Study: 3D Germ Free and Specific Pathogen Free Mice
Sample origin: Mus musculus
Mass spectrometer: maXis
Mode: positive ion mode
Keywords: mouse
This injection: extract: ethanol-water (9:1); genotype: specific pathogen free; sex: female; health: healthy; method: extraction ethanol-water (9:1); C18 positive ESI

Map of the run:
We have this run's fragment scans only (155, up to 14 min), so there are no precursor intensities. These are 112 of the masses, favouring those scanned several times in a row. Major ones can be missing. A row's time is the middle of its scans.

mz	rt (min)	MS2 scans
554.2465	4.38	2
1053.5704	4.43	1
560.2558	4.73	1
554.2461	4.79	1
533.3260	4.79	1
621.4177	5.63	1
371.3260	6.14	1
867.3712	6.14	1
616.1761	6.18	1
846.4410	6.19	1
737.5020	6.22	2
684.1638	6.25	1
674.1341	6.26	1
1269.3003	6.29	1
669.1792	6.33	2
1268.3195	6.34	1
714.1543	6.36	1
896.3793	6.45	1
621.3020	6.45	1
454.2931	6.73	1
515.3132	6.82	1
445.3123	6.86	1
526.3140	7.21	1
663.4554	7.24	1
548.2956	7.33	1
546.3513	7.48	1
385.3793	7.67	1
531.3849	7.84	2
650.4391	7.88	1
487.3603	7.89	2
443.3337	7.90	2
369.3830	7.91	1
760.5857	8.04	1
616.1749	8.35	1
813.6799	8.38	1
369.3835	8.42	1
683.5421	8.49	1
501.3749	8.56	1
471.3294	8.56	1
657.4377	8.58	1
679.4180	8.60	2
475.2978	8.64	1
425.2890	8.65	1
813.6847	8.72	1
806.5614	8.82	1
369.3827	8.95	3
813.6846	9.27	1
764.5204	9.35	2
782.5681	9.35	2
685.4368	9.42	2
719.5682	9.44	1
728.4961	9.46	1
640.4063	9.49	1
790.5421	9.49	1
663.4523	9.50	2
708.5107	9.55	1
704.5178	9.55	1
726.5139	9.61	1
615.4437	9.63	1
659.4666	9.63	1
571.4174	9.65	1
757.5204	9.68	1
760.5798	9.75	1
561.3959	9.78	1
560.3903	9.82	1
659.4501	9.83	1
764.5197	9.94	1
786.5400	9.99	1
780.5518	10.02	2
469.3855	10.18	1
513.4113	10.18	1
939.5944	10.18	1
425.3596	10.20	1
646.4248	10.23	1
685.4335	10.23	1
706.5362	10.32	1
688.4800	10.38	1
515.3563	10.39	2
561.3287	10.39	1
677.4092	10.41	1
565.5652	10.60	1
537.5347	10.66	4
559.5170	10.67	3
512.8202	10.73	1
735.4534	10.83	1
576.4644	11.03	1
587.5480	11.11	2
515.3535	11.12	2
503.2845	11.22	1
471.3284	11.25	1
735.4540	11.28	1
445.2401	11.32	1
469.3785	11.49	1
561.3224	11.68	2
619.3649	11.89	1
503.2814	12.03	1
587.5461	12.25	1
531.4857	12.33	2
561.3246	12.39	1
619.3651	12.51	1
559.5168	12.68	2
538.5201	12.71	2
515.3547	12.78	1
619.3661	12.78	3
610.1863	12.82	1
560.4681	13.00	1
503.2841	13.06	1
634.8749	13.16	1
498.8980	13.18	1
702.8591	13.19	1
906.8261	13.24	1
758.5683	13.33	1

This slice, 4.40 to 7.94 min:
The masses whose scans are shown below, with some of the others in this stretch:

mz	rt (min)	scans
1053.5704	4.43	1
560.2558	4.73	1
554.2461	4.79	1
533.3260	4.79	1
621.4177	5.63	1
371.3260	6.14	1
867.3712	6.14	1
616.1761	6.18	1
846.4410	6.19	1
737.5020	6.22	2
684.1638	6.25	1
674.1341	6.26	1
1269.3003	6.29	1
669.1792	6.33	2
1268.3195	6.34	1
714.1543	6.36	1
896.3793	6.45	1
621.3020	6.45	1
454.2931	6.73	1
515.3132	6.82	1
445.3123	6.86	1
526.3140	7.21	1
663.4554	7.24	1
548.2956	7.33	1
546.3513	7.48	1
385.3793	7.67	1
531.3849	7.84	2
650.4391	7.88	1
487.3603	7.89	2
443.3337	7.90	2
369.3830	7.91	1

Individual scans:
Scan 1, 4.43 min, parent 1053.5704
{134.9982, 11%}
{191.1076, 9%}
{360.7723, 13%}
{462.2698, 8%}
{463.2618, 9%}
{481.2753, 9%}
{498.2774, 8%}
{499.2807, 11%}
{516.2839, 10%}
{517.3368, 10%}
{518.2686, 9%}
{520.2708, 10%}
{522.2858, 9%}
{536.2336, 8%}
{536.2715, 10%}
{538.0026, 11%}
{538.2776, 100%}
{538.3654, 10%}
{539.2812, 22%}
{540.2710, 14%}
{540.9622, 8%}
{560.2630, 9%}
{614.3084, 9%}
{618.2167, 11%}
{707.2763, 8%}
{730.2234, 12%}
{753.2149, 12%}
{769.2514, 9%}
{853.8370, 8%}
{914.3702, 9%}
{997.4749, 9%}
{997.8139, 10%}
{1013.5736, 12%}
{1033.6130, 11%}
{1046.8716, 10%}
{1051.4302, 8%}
The ion is C52H90N2NaO14S2+. Much of the strong signal is not assigned to this ion.

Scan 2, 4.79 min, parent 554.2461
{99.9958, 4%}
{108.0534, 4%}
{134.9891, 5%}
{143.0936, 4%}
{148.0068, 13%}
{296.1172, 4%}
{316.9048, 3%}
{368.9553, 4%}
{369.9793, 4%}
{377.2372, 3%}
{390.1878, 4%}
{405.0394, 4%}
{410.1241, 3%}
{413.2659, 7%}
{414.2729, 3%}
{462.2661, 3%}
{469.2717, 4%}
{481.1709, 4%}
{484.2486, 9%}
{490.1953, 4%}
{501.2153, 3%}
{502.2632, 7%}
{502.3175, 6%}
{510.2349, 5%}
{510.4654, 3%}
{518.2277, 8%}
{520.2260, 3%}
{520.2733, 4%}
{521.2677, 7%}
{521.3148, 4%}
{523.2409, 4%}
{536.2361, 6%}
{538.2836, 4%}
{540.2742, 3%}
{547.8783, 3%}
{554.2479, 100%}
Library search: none. No formula scored well. Neutral losses: H2O to 536.2361, 2 H2O to 518.2277.

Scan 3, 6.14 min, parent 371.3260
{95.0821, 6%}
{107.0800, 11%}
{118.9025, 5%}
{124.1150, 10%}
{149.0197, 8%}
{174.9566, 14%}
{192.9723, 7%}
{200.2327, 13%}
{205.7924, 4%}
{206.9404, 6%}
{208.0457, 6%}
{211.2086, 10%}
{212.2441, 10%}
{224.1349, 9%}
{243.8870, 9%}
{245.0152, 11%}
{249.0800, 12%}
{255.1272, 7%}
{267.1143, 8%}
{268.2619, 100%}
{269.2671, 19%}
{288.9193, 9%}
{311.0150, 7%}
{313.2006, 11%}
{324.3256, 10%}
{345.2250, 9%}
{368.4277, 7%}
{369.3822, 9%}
Ion formula probably C21H43N2O3+.

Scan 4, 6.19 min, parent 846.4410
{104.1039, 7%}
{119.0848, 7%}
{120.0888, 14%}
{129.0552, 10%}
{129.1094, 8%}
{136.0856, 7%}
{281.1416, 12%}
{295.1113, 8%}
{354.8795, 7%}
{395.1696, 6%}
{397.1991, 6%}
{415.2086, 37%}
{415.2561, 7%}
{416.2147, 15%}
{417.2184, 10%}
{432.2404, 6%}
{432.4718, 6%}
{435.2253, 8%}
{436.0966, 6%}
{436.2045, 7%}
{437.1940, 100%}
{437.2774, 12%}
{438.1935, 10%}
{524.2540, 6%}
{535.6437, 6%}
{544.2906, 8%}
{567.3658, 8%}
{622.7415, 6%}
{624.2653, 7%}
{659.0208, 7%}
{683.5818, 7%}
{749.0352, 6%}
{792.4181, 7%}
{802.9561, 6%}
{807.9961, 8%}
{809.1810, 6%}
Ion formula probably C48H64NO12+. This ion alone may not settle the call.
Assigned peaks:
- 119.0848: C9H11+
- 129.0552: C6H9O3+
- 281.1416: C18H19NO2+•
- 295.1113: C22H15O+
- 395.1696: C20H27O8+
- 397.1991: C24H29O5+
- 432.2404: C24H34NO6+
- 436.2045: C33H26N+
- 437.1940: C26H29O6+
- 437.2774: C24H39NO6+•
- 438.1935: C25H28NO6+
- 544.2906: C30H42NO8+
- 567.3658: C35H51O6+

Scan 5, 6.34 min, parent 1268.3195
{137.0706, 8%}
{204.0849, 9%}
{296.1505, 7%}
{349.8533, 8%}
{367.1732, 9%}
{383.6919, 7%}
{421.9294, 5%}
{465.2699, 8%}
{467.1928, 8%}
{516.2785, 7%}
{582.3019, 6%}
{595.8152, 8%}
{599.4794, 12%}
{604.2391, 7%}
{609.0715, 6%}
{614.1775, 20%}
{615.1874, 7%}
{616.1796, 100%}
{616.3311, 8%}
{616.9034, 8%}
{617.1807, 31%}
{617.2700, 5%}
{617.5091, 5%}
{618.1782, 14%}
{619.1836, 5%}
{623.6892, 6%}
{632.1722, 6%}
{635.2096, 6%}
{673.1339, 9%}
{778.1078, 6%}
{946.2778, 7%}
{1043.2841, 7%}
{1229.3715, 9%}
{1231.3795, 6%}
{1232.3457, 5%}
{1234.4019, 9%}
Ion formula probably C62H56Cl2N9O17+. Much of the strong signal is not assigned to this ion.

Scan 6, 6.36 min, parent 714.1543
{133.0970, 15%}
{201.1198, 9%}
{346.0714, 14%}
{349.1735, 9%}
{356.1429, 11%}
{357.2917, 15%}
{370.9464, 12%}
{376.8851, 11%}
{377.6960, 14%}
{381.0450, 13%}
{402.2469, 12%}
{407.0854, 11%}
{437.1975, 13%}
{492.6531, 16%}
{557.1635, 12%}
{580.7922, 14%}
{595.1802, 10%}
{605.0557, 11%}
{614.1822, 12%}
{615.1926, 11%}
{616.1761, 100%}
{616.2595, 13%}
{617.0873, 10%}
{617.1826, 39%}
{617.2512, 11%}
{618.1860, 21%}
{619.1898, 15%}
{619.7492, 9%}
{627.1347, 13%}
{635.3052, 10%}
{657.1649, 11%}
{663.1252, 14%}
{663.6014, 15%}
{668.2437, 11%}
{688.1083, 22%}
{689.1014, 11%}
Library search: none. No formula scored well. Neutral losses: H3PO4 to 616.1761. Fragments with one fitting formula: 133.0970 C5H13N2O2+.

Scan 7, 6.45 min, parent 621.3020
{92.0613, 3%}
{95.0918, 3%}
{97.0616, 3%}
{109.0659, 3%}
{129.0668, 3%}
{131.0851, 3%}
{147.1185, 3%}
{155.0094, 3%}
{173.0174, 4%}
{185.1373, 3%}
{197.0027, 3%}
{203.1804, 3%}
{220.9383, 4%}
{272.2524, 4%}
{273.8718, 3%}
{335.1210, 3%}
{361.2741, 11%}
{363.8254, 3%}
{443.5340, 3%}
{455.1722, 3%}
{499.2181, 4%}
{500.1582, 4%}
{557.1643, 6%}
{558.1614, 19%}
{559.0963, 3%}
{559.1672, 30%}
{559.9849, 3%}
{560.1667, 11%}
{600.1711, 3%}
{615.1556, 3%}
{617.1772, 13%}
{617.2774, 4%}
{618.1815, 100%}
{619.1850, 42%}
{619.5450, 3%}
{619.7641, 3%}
Ion formula probably C34H46NaO9+. A better scan would help confirm this. Much of the strong signal is not assigned to this ion.

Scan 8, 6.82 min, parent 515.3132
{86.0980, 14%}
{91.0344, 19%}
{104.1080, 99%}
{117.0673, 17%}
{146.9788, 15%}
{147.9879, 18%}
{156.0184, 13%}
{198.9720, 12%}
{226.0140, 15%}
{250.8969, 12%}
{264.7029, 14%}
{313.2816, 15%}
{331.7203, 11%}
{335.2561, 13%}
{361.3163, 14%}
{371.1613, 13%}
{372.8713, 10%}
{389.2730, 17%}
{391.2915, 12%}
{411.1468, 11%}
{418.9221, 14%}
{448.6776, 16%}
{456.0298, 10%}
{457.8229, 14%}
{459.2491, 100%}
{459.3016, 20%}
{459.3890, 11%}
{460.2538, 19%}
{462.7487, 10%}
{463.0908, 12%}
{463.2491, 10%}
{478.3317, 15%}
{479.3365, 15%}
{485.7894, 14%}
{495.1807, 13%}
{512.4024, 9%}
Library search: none. No formula scored well. Neutral losses: HCl to 479.3365, C4H8 to 459.2491. Fragments with one fitting formula: 104.1080 C5H14NO+. Commonly read as 104.1080 (choline), though other structures fit.

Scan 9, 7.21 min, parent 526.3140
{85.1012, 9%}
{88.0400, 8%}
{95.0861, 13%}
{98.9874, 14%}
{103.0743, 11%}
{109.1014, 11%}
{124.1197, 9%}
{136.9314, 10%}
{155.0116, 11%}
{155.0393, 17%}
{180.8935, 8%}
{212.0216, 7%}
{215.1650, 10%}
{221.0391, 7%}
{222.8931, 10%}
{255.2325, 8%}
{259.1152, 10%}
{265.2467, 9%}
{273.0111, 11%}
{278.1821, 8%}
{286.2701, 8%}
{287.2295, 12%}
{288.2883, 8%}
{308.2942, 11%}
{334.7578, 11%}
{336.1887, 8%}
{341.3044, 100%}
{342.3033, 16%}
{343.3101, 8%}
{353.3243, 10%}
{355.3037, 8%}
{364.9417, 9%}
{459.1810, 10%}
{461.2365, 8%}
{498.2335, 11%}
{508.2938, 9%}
Tentatively the lipid LPS 18:0 (C24H48NO9P, [M+H]+).
Assigned peaks:
- 85.1012: C6H13+
- 88.0400: C3H6NO2+
- 95.0861: C7H11+
- 103.0743: C5H11O2+
- 109.1014: C8H13+
- 215.1650: C12H23O3+
- 255.2325: C16H31O2+
- 288.2883: C17H38NO2+
- 308.2942: C20H38NO+
- 341.3044: C21H41O3+

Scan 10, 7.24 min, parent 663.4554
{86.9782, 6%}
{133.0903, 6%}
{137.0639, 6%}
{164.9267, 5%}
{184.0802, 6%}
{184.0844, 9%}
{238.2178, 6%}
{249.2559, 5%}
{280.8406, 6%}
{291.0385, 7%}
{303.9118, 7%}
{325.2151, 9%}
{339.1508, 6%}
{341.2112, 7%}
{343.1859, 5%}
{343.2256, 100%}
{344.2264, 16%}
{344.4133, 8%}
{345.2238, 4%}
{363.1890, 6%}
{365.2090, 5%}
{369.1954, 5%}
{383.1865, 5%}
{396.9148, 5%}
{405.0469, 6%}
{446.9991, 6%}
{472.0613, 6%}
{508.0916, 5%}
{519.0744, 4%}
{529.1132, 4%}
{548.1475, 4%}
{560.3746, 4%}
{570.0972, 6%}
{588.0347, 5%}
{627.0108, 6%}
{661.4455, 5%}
Ion formula probably C40H64NaO6+. A better scan would help confirm this.
Assigned peaks:
- 341.2112: C22H29O3+
- 343.1859: C19H28NaO4+
- 345.2238: C16H34NaO6+
- 383.1865: C23H27O5+

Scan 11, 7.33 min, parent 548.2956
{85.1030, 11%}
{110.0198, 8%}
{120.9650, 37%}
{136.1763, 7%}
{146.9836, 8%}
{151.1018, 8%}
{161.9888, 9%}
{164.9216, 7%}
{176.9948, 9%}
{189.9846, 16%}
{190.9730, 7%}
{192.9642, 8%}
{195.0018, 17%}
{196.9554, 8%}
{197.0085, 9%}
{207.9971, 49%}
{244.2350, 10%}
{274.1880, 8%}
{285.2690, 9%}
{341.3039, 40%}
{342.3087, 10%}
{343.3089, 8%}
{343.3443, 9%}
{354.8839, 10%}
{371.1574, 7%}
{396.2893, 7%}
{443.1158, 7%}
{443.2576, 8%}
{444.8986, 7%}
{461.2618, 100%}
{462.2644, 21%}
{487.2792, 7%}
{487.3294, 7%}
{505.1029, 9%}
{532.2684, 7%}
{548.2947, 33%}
The ion is C24H48NNaO9P+.

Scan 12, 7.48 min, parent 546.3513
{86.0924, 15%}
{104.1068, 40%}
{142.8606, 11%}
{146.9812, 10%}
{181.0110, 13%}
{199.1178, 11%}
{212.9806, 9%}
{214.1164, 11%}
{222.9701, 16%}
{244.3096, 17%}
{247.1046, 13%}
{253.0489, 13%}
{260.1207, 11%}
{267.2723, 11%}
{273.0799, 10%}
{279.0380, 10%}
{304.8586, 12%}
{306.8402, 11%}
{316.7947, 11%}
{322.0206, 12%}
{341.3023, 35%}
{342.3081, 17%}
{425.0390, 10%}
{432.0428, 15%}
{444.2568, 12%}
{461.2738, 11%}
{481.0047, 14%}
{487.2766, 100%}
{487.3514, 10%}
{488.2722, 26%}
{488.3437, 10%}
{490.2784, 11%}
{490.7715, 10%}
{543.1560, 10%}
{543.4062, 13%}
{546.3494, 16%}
Likely the lipid LPC 18:0 (C26H54NO7P, [M+Na]+).

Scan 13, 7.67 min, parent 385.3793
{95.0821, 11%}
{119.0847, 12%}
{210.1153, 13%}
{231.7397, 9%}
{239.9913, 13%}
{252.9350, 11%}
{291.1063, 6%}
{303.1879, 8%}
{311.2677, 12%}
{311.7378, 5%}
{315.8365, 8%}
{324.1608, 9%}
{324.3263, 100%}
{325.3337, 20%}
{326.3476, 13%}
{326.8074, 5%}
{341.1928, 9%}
Ion formula probably C23H49N2O2+. A better scan would help confirm this.
Ranked candidates for C23H48N2O2 [M+H]+:
- N,N-dimethyl-3-(octadecanoylamino)propan-1-amine oxide, CCCCCCCCCCCCCCCCCC(=O)NCCC[N+](C)(C)[O-] (0.13)
- none of these (0.87)
Assigned peaks:
- 119.0847: C9H11+
- 324.3263: C21H42NO+

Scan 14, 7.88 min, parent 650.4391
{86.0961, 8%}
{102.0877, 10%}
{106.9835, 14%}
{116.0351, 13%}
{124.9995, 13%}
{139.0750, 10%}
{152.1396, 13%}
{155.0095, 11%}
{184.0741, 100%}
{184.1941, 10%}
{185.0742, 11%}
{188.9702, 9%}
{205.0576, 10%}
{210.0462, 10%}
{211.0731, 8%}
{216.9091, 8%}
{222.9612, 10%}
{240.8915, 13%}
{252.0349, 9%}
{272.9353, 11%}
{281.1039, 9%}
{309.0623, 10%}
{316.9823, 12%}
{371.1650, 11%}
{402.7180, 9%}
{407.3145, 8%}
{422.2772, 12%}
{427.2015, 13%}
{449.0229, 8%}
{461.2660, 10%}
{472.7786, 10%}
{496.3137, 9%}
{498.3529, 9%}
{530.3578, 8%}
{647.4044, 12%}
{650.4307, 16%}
Likely the lipid PC 25:1;O (C33H64NO9P, [M+H]+).
Assigned peaks:
- 86.0961: C5H12N+
- 116.0351: C4H6NO3+
- 124.9995: C2H6O4P+
- 139.0750: C8H11O2+
- 155.0095: C3H8O5P+
- 184.0741: C5H15NO4P+
- 211.0731: C7H16O5P+
- 407.3145: C25H43O4+
- 461.2660: C23H42O7P+
- 498.3529: C24H53NO7P+

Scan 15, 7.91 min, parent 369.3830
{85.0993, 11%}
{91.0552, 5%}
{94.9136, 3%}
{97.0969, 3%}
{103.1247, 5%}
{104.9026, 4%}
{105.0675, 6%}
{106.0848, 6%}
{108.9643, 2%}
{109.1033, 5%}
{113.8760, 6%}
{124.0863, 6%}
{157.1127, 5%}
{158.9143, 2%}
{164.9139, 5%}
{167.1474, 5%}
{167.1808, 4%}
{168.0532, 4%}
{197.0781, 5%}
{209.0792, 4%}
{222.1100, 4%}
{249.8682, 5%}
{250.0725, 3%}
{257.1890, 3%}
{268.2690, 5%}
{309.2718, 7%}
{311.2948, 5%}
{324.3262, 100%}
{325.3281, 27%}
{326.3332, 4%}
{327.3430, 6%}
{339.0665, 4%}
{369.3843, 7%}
C23H49N2O+; most likely C23H48N2O as [M+H]+. No structure assigned.
Ranked candidates for C23H48N2O [M+H]+:
- Stearamidopropyl dimethylamine, CCCCCCCCCCCCCCCCCC(=O)NCCCN(C)C (0.46)
- N-[3-(dimethylamino)propyl]-16-methylheptadecanamide, CC(C)CCCCCCCCCCCCCCC(=O)NCCCN(C)C (0.13)
- N-[1-(dimethylamino)propan-2-yl]octadecanamide, CCCCCCCCCCCCCCCCCC(=O)NC(C)CN(C)C (0.03)
- none of these (0.38)
Assigned peaks:
- 91.0552: C7H7+
- 324.3262: C21H42NO+
- 369.3843: precursor

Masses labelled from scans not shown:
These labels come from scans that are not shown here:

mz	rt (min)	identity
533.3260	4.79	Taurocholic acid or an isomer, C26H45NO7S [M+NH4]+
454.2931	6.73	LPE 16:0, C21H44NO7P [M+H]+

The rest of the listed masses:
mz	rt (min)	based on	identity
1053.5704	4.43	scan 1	probably C52H90N2NaO14S2+ (the spectrum may be mixed)
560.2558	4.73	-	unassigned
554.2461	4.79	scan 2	unassigned
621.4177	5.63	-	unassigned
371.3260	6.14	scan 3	tentatively C21H43N2O3+
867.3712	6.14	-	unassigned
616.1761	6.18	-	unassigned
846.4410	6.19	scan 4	tentatively C48H64NO12+
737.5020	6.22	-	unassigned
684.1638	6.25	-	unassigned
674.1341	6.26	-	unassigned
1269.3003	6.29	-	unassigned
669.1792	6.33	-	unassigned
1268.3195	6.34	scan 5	tentatively C62H56Cl2N9O17+ (the spectrum may be mixed)
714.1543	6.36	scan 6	unassigned
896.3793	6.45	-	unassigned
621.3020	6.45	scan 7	tentatively C34H46NaO9+ (the spectrum may be mixed)
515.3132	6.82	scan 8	unassigned
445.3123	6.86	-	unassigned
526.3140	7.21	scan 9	tentatively LPS 18:0, C24H48NO9P [M+H]+
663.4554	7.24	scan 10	tentatively C40H64NaO6+
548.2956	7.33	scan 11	probably C24H48NNaO9P+
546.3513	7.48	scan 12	likely LPC 18:0, C26H54NO7P [M+Na]+
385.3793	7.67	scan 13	tentatively C23H49N2O2+
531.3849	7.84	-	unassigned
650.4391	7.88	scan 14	likely PC 25:1;O, C33H64NO9P [M+H]+
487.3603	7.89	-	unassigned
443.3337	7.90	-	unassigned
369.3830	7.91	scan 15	probably C23H48N2O [M+H]+